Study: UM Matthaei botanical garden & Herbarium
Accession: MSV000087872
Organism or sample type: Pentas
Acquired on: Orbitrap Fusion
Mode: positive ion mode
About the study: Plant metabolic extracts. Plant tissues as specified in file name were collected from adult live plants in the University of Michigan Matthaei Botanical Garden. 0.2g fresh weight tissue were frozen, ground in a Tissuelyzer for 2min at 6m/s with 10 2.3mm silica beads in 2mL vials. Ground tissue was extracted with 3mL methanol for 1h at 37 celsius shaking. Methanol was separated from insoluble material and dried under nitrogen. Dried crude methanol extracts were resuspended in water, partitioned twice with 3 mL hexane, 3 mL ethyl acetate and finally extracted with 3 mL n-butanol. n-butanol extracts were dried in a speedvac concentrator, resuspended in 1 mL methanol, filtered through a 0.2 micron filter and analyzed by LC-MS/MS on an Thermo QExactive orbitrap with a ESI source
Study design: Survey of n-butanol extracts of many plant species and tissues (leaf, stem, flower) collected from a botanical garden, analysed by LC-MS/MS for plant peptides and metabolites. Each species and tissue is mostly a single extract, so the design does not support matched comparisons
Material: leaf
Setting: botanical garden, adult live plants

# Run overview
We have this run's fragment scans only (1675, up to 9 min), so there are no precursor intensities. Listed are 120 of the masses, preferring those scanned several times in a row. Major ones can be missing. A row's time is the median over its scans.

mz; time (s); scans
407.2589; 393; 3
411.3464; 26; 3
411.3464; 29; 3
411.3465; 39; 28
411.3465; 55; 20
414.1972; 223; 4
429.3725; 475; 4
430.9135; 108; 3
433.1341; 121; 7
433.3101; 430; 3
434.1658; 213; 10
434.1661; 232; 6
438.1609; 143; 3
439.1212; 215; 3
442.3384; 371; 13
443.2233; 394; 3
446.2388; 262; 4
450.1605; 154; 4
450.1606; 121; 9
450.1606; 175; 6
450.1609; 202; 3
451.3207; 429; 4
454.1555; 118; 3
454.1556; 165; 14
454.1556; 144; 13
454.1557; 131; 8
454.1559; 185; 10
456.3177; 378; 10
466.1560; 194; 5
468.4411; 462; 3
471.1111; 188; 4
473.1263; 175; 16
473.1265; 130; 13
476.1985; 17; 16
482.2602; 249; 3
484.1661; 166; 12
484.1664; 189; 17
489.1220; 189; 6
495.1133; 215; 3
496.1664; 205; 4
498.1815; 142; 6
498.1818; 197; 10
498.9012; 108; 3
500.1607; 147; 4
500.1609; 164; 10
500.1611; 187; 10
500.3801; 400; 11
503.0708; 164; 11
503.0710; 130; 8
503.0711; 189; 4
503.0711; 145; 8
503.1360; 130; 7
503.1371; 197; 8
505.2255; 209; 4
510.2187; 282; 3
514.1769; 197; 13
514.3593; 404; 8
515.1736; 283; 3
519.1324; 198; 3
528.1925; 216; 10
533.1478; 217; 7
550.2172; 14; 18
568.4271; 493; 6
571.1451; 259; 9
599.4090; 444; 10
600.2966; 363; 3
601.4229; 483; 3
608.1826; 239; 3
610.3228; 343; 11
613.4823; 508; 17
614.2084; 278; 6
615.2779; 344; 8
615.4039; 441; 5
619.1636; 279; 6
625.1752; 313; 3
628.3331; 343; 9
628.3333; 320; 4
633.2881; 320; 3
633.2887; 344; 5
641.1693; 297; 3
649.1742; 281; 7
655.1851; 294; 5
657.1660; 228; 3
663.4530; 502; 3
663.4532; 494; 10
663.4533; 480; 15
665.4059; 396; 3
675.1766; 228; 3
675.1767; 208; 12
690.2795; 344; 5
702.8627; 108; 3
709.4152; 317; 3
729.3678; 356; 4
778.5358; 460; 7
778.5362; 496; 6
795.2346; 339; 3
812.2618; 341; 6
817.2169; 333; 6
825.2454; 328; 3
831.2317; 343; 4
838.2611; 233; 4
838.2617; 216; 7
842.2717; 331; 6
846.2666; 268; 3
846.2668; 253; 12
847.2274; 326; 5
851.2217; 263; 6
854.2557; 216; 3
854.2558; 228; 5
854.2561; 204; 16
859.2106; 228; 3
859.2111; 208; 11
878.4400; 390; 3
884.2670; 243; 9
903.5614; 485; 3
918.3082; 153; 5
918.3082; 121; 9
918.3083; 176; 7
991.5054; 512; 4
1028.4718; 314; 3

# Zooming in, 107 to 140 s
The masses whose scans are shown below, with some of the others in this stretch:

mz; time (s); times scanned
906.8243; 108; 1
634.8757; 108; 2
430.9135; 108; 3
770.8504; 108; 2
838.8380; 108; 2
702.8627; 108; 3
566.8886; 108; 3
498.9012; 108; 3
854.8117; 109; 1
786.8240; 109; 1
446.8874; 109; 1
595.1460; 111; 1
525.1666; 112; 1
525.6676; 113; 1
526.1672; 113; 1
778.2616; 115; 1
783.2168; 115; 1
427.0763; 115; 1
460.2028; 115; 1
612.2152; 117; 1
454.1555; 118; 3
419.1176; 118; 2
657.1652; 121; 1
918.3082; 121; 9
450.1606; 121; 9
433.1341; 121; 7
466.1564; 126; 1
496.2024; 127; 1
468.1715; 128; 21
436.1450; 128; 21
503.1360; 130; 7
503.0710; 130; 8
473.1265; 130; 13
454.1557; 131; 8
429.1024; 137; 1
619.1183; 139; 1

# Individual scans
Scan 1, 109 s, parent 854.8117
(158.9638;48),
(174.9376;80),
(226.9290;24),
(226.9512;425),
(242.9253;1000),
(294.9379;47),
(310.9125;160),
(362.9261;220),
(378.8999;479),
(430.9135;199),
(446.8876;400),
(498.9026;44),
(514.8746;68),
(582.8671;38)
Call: Likely salt cluster ion: C12H8O20F6Na10K+.

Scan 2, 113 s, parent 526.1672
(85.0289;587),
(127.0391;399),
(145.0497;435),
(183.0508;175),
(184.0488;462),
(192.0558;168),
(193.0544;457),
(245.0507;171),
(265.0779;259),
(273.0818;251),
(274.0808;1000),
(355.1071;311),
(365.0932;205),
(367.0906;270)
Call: Low-mass fragments fit 127.0391 C6H7O3+, 85.0289 C4H5O2+.

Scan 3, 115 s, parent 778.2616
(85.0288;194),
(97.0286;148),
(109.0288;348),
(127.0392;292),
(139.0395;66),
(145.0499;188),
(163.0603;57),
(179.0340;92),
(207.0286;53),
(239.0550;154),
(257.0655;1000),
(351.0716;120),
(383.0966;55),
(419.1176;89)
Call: C29H48NO23+; most likely C29H44O23 as [M+NH4]+. No structure assigned.
Peak assignments:
419.1176 C17H23O12+
383.0966 C17H19O10+
351.0716 C16H15O9+
257.0655 C11H13O7+
239.0550 C11H11O6+
207.0286 C10H7O5+
179.0340 C9H7O4+
163.0603 C6H11O5+
145.0499 C6H9O4+
139.0395 C7H7O3+
127.0392 C6H7O3+
109.0288 C6H5O2+
97.0286 C5H5O2+
85.0288 C4H5O2+

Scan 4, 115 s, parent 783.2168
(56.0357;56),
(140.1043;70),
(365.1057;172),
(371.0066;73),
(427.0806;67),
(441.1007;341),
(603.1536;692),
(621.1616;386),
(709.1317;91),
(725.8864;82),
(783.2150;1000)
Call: Elutes with scan 3, and the two masses fit one molecule, C29H44O23, as [M+NH4]+ there and [M+Na]+ here. That would make the ion C29H44NaO23+.
Peak assignments:
783.2150 precursor
621.1616 C23H34NaO18+ (loss of C6H10O5)
603.1536 C23H32NaO17+ (loss of C6H12O6)
441.1007 C17H22NaO12+
365.1057 C12H22NaO11+

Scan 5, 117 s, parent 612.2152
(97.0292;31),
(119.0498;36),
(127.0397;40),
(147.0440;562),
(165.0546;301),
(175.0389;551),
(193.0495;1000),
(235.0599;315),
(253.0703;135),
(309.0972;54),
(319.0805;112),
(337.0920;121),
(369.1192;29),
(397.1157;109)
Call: C24H38NO17+; most likely C24H34O17 as [M+NH4]+. No structure assigned.
Peak assignments:
319.0805 C16H15O7+
309.0972 C15H17O7+
253.0703 C12H13O6+
235.0599 C12H11O5+
193.0495 C10H9O4+
175.0389 C10H7O3+
165.0546 C9H9O3+
147.0440 C9H7O2+
127.0397 C6H7O3+

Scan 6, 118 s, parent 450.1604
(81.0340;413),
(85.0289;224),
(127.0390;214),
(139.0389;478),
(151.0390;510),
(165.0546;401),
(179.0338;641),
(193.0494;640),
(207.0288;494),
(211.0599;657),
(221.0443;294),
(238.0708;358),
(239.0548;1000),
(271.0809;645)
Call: Ion formula C18H28NO12+; adduct and structure open.
Peak assignments:
271.0809 C12H15O7+ (loss of C6H13NO5)
239.0548 C11H11O6+
238.0708 C11H12NO5+
221.0443 C11H9O5+
211.0599 C10H11O5+
207.0288 C10H7O5+
193.0494 C10H9O4+
179.0338 C9H7O4+
165.0546 C9H9O3+
151.0390 C8H7O3+
139.0389 C7H7O3+
127.0390 C6H7O3+
85.0289 C4H5O2+
81.0340 C5H5O+

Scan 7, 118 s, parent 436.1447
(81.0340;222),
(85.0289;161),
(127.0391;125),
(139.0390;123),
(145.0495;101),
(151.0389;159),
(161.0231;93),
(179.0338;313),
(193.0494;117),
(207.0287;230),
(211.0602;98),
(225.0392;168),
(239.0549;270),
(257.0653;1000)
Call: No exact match. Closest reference: a known compound, COC(=O)C1=COC(OC2OC(CO)C(O)C(O)C2O)C2C(C)CC(=O)C12O ([M+NH4]+ 422.1657), shifted by +13.9793 (+O -H2). Ion C17H26NO12+, neutral C17H22O12. The link is tentative.
Peak assignments:
257.0653 C11H13O7+ (loss of C6H13NO5)
239.0549 C11H11O6+ (loss of C6H15NO6)
225.0392 C10H9O6+
211.0602 C10H11O5+
207.0287 C10H7O5+
193.0494 C10H9O4+
179.0338 C9H7O4+
161.0231 C9H5O3+
151.0389 C8H7O3+
145.0495 C6H9O4+
127.0391 C6H7O3+
85.0289 C4H5O2+
81.0340 C5H5O+

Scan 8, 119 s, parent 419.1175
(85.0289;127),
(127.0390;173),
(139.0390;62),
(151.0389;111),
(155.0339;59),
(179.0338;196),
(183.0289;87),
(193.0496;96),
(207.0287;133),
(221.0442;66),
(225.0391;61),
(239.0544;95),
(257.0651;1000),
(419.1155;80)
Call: Ion formula C17H23O12+; adduct and structure open.
Peak assignments:
419.1155 precursor
257.0651 C11H13O7+ (loss of C6H10O5)
239.0544 C11H11O6+ (loss of C6H12O6)
225.0391 C10H9O6+ (loss of C7H14O6)
221.0442 C11H9O5+ (loss of C6H14O7)
207.0287 C10H7O5+
193.0496 C10H9O4+
183.0289 C8H7O5+
179.0338 C9H7O4+
155.0339 C7H7O4+
151.0389 C8H7O3+
139.0390 C7H7O3+
127.0390 C6H7O3+
85.0289 C4H5O2+

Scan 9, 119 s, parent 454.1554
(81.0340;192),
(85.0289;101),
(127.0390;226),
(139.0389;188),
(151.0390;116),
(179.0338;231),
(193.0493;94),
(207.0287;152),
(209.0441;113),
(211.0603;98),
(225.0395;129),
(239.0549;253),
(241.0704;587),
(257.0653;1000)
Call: C17H28NO13+; most likely C17H24O13 as [M+NH4]+. No structure assigned.
Peak assignments:
257.0653 C11H13O7+ (loss of C6H15NO6)
241.0704 C11H13O6+
239.0549 C11H11O6+
225.0395 C10H9O6+
211.0603 C10H11O5+
209.0441 C10H9O5+
207.0287 C10H7O5+
193.0493 C10H9O4+
179.0338 C9H7O4+
151.0390 C8H7O3+
139.0389 C7H7O3+
127.0390 C6H7O3+
85.0289 C4H5O2+
81.0340 C5H5O+
Candidates for C17H24O13 [M+NH4]+, with the chance of each:
16% COC(=O)C1=COC(OC2OC(CO)C(O)C(O)C2O)C2C1C1OC1C2(O)C(O)O
84% none of these

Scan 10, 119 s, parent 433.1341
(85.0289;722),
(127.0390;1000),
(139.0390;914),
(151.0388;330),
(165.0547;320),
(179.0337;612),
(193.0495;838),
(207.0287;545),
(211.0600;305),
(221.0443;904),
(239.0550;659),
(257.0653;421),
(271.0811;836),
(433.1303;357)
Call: Ion formula C18H25O12+; adduct and structure open.
Peak assignments:
433.1303 precursor
271.0811 C12H15O7+ (loss of C6H10O5)
257.0653 C11H13O7+ (loss of C7H12O5)
239.0550 C11H11O6+ (loss of C7H14O6)
221.0443 C11H9O5+
211.0600 C10H11O5+
207.0287 C10H7O5+
193.0495 C10H9O4+
179.0337 C9H7O4+
165.0547 C9H9O3+
151.0388 C8H7O3+
139.0390 C7H7O3+
127.0390 C6H7O3+
85.0289 C4H5O2+
Candidates, with the chance of each:
22% COC(=O)C1=COC(OC2OC(CO)C(O)C(O)C2O)C2C1C1OC1C2(O)C(O)OC as [M+H-H2O]+
10% Griselinoside, COC(=O)C1=COC(OC2OC(CO)C(O)C(O)C2O)C2C(C(=O)OC)CC(=O)C12 as [M+H]+
68% none of these

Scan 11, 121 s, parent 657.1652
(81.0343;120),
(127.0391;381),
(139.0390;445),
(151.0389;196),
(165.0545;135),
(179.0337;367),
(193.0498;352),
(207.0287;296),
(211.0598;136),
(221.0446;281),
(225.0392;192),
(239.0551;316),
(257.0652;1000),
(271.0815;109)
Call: Best ion formula, uncertain: C28H33O18+.
Peak assignments:
271.0815 C12H15O7+
257.0652 C11H13O7+
239.0551 C11H11O6+
225.0392 C10H9O6+
221.0446 C11H9O5+
211.0598 C10H11O5+
207.0287 C10H7O5+
193.0498 C10H9O4+
179.0337 C9H7O4+
165.0545 C9H9O3+
151.0389 C8H7O3+
139.0390 C7H7O3+
127.0391 C6H7O3+
81.0343 C5H5O+

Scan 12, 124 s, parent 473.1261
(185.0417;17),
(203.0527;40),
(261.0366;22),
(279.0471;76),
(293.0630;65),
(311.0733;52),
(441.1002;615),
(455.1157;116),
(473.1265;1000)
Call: C18H26NaO13+; most likely C18H26O13 as [M+Na]+. No structure assigned.
Peak assignments:
473.1265 precursor
455.1157 C18H24NaO12+ (loss of H2O)
441.1002 C17H22NaO12+ (loss of CH4O)
311.0733 C12H16NaO8+ (loss of C6H10O5)
293.0630 C12H14NaO7+ (loss of C6H12O6)
279.0471 C11H12NaO7+ (loss of C7H14O6)
203.0527 C6H12NaO6+
Candidates for C18H26O13 [M+Na]+, with the chance of each:
12% COC(=O)C1=COC(OC2OC(CO)C(O)C(O)C2O)C2C1C1OC1C2(O)C(O)OC
5% COC(=O)C1=COC(OC2OC(CO)C(O)C(O)C2O)C2C(C(=O)OC)CC(O)C12O (in silico)
3% COC(=O)C1=COC(OC2OC(CO)C(O)C(O)C2O)C2C1C(O)CC2(O)C(=O)OC (in silico)
80% none of these

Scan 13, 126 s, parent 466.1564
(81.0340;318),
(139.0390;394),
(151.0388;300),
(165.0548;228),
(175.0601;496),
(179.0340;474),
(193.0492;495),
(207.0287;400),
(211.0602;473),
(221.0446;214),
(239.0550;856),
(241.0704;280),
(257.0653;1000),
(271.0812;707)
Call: C18H28NO13+; most likely C18H24O13 as [M+NH4]+. No structure assigned.
Peak assignments:
271.0812 C12H15O7+ (loss of C6H13NO6)
257.0653 C11H13O7+
241.0704 C11H13O6+
239.0550 C11H11O6+
221.0446 C11H9O5+
211.0602 C10H11O5+
207.0287 C10H7O5+
193.0492 C10H9O4+
179.0340 C9H7O4+
175.0601 C7H11O5+
165.0548 C9H9O3+
151.0388 C8H7O3+
139.0390 C7H7O3+
81.0340 C5H5O+

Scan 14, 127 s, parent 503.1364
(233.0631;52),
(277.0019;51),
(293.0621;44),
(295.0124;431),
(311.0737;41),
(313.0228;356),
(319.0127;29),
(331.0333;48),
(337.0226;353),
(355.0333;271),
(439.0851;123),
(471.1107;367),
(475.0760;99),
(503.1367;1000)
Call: Ion formula C19H28NaO14+; adduct and structure open. Another ion of the same compound would help confirm this.

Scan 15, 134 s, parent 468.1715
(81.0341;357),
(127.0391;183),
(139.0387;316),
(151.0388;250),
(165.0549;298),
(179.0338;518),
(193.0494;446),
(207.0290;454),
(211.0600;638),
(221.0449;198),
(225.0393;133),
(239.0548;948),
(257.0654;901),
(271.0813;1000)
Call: Ion formula C18H30NO13+; adduct and structure open.
Peak assignments:
271.0813 C12H15O7+ (loss of C6H15NO6)
257.0654 C11H13O7+
239.0548 C11H11O6+
225.0393 C10H9O6+
221.0449 C11H9O5+
211.0600 C10H11O5+
207.0290 C10H7O5+
193.0494 C10H9O4+
179.0338 C9H7O4+
165.0549 C9H9O3+
151.0388 C8H7O3+
139.0387 C7H7O3+
127.0391 C6H7O3+
81.0341 C5H5O+

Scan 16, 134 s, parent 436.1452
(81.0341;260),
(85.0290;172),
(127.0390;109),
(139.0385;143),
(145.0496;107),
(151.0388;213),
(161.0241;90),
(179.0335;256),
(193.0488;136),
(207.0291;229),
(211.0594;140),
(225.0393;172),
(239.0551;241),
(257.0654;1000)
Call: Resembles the [M+NH4]+ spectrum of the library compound (COC(=O)C1=COC(OC2OC(CO)C(O)C(O)C2O)C2C(C)CC(=O)C12O, m/z 422.1657); the precursor differs by +O -H2. So [M+NH4]+ of C17H22O12. Treat the relationship as a lead only.
Peak assignments:
257.0654 C11H13O7+ (loss of C6H13NO5)
239.0551 C11H11O6+ (loss of C6H15NO6)
225.0393 C10H9O6+
211.0594 C10H11O5+
207.0291 C10H7O5+
193.0488 C10H9O4+
179.0335 C9H7O4+
161.0241 C9H5O3+
151.0388 C8H7O3+
145.0496 C6H9O4+
127.0390 C6H7O3+
85.0290 C4H5O2+
81.0341 C5H5O+

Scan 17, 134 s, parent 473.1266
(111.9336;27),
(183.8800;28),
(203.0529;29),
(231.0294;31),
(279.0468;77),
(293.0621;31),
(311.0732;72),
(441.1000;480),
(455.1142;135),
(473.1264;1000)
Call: C18H26NaO13+; most likely C18H26O13 as [M+Na]+. No structure assigned.
Peak assignments:
473.1264 precursor
455.1142 C18H24NaO12+ (loss of H2O)
441.1000 C17H22NaO12+ (loss of CH4O)
311.0732 C12H16NaO8+ (loss of C6H10O5)
293.0621 C12H14NaO7+ (loss of C6H12O6)
279.0468 C11H12NaO7+ (loss of C7H14O6)
231.0294 C12H7O5+
203.0529 C6H12NaO6+
Candidates for C18H26O13 [M+Na]+, with the chance of each:
12% COC(=O)C1=COC(OC2OC(CO)C(O)C(O)C2O)C2C1C1OC1C2(O)C(O)OC
5% COC(=O)C1=COC(OC2OC(CO)C(O)C(O)C2O)C2C(C(=O)OC)CC(O)C12O (in silico)
3% COC(=O)C1=COC(OC2OC(CO)C(O)C(O)C2O)C2C1C(O)CC2(O)C(=O)OC (in silico)
80% none of these

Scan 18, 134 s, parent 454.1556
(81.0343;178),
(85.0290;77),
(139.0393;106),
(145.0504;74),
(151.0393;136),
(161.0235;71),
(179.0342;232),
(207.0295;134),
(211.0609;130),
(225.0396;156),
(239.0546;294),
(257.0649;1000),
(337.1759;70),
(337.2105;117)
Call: Ion formula C17H28NO13+; adduct and structure open.
Peak assignments:
257.0649 C11H13O7+ (loss of C6H15NO6)
239.0546 C11H11O6+
225.0396 C10H9O6+
211.0609 C10H11O5+
207.0295 C10H7O5+
179.0342 C9H7O4+
161.0235 C9H5O3+
151.0393 C8H7O3+
145.0504 C6H9O4+
139.0393 C7H7O3+
85.0290 C4H5O2+
81.0343 C5H5O+

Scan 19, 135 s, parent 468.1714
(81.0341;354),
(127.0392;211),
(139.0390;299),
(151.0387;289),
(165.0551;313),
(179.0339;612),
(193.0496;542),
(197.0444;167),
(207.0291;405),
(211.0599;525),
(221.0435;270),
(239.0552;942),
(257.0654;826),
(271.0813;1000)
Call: Ion formula C18H30NO13+; adduct and structure open.
Peak assignments:
271.0813 C12H15O7+ (loss of C6H15NO6)
257.0654 C11H13O7+
239.0552 C11H11O6+
211.0599 C10H11O5+
207.0291 C10H7O5+
197.0444 C9H9O5+
193.0496 C10H9O4+
179.0339 C9H7O4+
165.0551 C9H9O3+
151.0387 C8H7O3+
139.0390 C7H7O3+
127.0392 C6H7O3+
81.0341 C5H5O+

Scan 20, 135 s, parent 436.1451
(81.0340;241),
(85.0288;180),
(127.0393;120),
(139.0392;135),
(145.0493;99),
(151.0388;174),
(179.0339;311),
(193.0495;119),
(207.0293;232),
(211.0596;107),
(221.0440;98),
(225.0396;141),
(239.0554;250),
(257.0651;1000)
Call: C17H26NO12+; most likely C17H22O12 as [M+NH4]+. No structure assigned.
Peak assignments:
257.0651 C11H13O7+ (loss of C6H13NO5)
239.0554 C11H11O6+ (loss of C6H15NO6)
225.0396 C10H9O6+
221.0440 C11H9O5+
211.0596 C10H11O5+
207.0293 C10H7O5+
193.0495 C10H9O4+
179.0339 C9H7O4+
151.0388 C8H7O3+
145.0493 C6H9O4+
139.0392 C7H7O3+
127.0393 C6H7O3+
85.0288 C4H5O2+
81.0340 C5H5O+

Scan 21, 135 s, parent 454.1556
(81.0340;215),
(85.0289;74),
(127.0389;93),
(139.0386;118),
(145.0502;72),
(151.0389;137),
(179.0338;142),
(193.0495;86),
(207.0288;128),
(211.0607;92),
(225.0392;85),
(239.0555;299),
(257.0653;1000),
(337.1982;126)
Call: Ion formula C17H28NO13+; adduct and structure open.
Peak assignments:
257.0653 C11H13O7+ (loss of C6H15NO6)
239.0555 C11H11O6+
225.0392 C10H9O6+
211.0607 C10H11O5+
207.0288 C10H7O5+
193.0495 C10H9O4+
179.0338 C9H7O4+
151.0389 C8H7O3+
145.0502 C6H9O4+
139.0386 C7H7O3+
127.0389 C6H7O3+
85.0289 C4H5O2+
81.0340 C5H5O+

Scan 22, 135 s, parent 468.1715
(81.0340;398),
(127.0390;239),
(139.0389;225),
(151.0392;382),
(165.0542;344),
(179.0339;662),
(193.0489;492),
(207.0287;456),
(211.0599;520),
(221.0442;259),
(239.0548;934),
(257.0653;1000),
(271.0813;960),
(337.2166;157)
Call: Ion formula C18H30NO13+; adduct and structure open.
Peak assignments:
271.0813 C12H15O7+ (loss of C6H15NO6)
257.0653 C11H13O7+
239.0548 C11H11O6+
221.0442 C11H9O5+
211.0599 C10H11O5+
207.0287 C10H7O5+
193.0489 C10H9O4+
179.0339 C9H7O4+
165.0542 C9H9O3+
151.0392 C8H7O3+
139.0389 C7H7O3+
127.0390 C6H7O3+
81.0340 C5H5O+

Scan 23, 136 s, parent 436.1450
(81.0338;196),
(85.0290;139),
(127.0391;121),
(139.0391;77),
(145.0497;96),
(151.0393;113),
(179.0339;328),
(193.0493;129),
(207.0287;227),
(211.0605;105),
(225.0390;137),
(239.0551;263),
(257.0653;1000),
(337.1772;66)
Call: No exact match. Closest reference: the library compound, COC(=O)C1=COC(OC2OC(CO)C(O)C(O)C2O)C2C(C)CC(=O)C12O ([M+NH4]+ 422.1657), shifted by +13.9793 (+O -H2). Ion C17H26NO12+, neutral C17H22O12. Treat the relationship as a lead only.
Peak assignments:
257.0653 C11H13O7+ (loss of C6H13NO5)
239.0551 C11H11O6+ (loss of C6H15NO6)
225.0390 C10H9O6+
211.0605 C10H11O5+
207.0287 C10H7O5+
193.0493 C10H9O4+
179.0339 C9H7O4+
151.0393 C8H7O3+
145.0497 C6H9O4+
127.0391 C6H7O3+
85.0290 C4H5O2+
81.0338 C5H5O+

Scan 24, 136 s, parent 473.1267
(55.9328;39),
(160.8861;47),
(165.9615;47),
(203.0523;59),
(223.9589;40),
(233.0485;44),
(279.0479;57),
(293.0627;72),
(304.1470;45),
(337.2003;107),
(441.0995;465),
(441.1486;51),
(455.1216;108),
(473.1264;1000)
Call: C18H26NaO13+; most likely C18H26O13 as [M+Na]+. No structure assigned. Another ion of the same compound would help confirm this.
Peak assignments:
473.1264 precursor
441.0995 C17H22NaO12+ (loss of CH4O)
293.0627 C12H14NaO7+ (loss of C6H12O6)
279.0479 C11H12NaO7+ (loss of C7H14O6)
203.0523 C6H12NaO6+

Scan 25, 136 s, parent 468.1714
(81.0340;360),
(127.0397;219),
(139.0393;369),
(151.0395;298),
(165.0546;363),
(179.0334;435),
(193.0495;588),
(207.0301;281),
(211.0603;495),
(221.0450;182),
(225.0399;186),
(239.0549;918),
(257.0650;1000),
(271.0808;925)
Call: Ion formula C18H30NO13+; adduct and structure open.
Peak assignments:
271.0808 C12H15O7+ (loss of C6H15NO6)
257.0650 C11H13O7+
239.0549 C11H11O6+
225.0399 C10H9O6+
221.0450 C11H9O5+
211.0603 C10H11O5+
207.0301 C10H7O5+
193.0495 C10H9O4+
179.0334 C9H7O4+
165.0546 C9H9O3+
151.0395 C8H7O3+
139.0393 C7H7O3+
127.0397 C6H7O3+
81.0340 C5H5O+

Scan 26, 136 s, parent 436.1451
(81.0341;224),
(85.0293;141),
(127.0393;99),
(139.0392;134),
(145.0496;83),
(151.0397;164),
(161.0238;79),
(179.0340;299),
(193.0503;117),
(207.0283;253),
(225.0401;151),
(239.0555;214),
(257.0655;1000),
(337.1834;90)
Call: C17H26NO12+; most likely C17H22O12 as [M+NH4]+. No structure assigned.
Peak assignments:
257.0655 C11H13O7+ (loss of C6H13NO5)
239.0555 C11H11O6+ (loss of C6H15NO6)
225.0401 C10H9O6+
207.0283 C10H7O5+
193.0503 C10H9O4+
179.0340 C9H7O4+
161.0238 C9H5O3+
151.0397 C8H7O3+
145.0496 C6H9O4+
139.0392 C7H7O3+
127.0393 C6H7O3+
85.0293 C4H5O2+
81.0341 C5H5O+

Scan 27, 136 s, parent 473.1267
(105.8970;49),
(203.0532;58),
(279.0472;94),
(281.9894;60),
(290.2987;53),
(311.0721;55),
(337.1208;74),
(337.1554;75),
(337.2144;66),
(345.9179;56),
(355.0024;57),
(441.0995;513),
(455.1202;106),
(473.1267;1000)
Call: C18H26NaO13+; most likely C18H26O13 as [M+Na]+. No structure assigned. Another ion of the same compound would help confirm this.
Peak assignments:
473.1267 precursor
441.0995 C17H22NaO12+ (loss of CH4O)
279.0472 C11H12NaO7+ (loss of C7H14O6)
203.0532 C6H12NaO6+

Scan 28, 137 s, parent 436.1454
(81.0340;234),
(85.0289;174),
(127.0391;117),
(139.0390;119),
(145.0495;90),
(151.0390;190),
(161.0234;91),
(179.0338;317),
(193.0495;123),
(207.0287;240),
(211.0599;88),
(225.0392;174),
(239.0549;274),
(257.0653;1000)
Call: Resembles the [M+NH4]+ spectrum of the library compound (COC(=O)C1=COC(OC2OC(CO)C(O)C(O)C2O)C2C(C)CC(=O)C12O, m/z 422.1657); the precursor differs by +O -H2. Likely C17H22O12, observed as [M+NH4]+. Treat the relationship as a lead only.
Peak assignments:
257.0653 C11H13O7+ (loss of C6H13NO5)
239.0549 C11H11O6+ (loss of C6H15NO6)
225.0392 C10H9O6+
211.0599 C10H11O5+
207.0287 C10H7O5+
193.0495 C10H9O4+
179.0338 C9H7O4+
161.0234 C9H5O3+
151.0390 C8H7O3+
145.0495 C6H9O4+
127.0391 C6H7O3+
85.0289 C4H5O2+
81.0340 C5H5O+

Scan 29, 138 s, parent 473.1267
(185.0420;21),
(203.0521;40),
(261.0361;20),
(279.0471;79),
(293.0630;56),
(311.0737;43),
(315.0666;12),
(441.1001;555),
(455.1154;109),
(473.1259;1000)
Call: C18H26NaO13+; most likely C18H26O13 as [M+Na]+. No structure assigned.
Peak assignments:
473.1259 precursor
455.1154 C18H24NaO12+ (loss of H2O)
441.1001 C17H22NaO12+ (loss of CH4O)
311.0737 C12H16NaO8+ (loss of C6H10O5)
293.0630 C12H14NaO7+ (loss of C6H12O6)
279.0471 C11H12NaO7+ (loss of C7H14O6)
203.0521 C6H12NaO6+
Candidates for C18H26O13 [M+Na]+, with the chance of each:
12% COC(=O)C1=COC(OC2OC(CO)C(O)C(O)C2O)C2C1C1OC1C2(O)C(O)OC
5% COC(=O)C1=COC(OC2OC(CO)C(O)C(O)C2O)C2C(C(=O)OC)CC(O)C12O (in silico)
3% COC(=O)C1=COC(OC2OC(CO)C(O)C(O)C2O)C2C1C(O)CC2(O)C(=O)OC (in silico)
80% none of these

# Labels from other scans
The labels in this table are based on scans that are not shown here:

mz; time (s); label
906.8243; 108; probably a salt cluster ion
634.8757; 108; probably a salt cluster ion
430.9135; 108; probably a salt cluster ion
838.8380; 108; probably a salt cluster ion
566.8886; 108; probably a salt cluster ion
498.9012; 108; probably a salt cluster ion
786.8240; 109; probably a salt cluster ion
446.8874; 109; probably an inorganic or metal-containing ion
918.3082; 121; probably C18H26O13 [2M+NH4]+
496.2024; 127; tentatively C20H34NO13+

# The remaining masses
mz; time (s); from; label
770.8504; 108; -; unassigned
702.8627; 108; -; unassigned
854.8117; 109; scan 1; probably a salt cluster ion
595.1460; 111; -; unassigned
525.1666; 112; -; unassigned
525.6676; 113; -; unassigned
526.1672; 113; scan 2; unassigned
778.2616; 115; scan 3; probably C29H44O23 [M+NH4]+
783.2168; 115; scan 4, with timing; probably [M+Na]+ of the molecule that gives 778.2616 (C29H44O23)
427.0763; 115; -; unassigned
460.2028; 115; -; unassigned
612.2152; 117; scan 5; probably C24H34O17 [M+NH4]+
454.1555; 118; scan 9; probably C17H24O13 [M+NH4]+
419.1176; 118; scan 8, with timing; probably [M+H-H2O]+ of the molecule that gives 454.1555 (C17H24O13)
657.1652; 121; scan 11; tentatively C28H33O18+
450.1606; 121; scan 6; C18H28NO12+
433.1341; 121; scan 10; C18H25O12+
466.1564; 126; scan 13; probably C18H24O13 [M+NH4]+
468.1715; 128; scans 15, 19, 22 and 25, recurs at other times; C18H30NO13+ (perhaps background, or a peak's tail)
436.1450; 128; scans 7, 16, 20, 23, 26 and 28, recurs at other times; probably C17H22O12 [M+NH4]+ (perhaps background, or a peak's tail)
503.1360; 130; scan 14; probably C19H28NaO14+
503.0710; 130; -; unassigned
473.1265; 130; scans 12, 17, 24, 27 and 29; probably C18H26O13 [M+Na]+
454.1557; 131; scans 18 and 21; C17H28NO13+
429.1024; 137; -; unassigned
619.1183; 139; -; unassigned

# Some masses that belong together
- At 115 s, 2 masses probably come from one molecule, C29H44O23: 778.2616 [M+NH4]+ and 783.2168 [M+Na]+.
- At 118 s, 2 masses probably come from one molecule, C17H24O13: 454.1555 [M+NH4]+ and 419.1176 [M+H-H2O]+.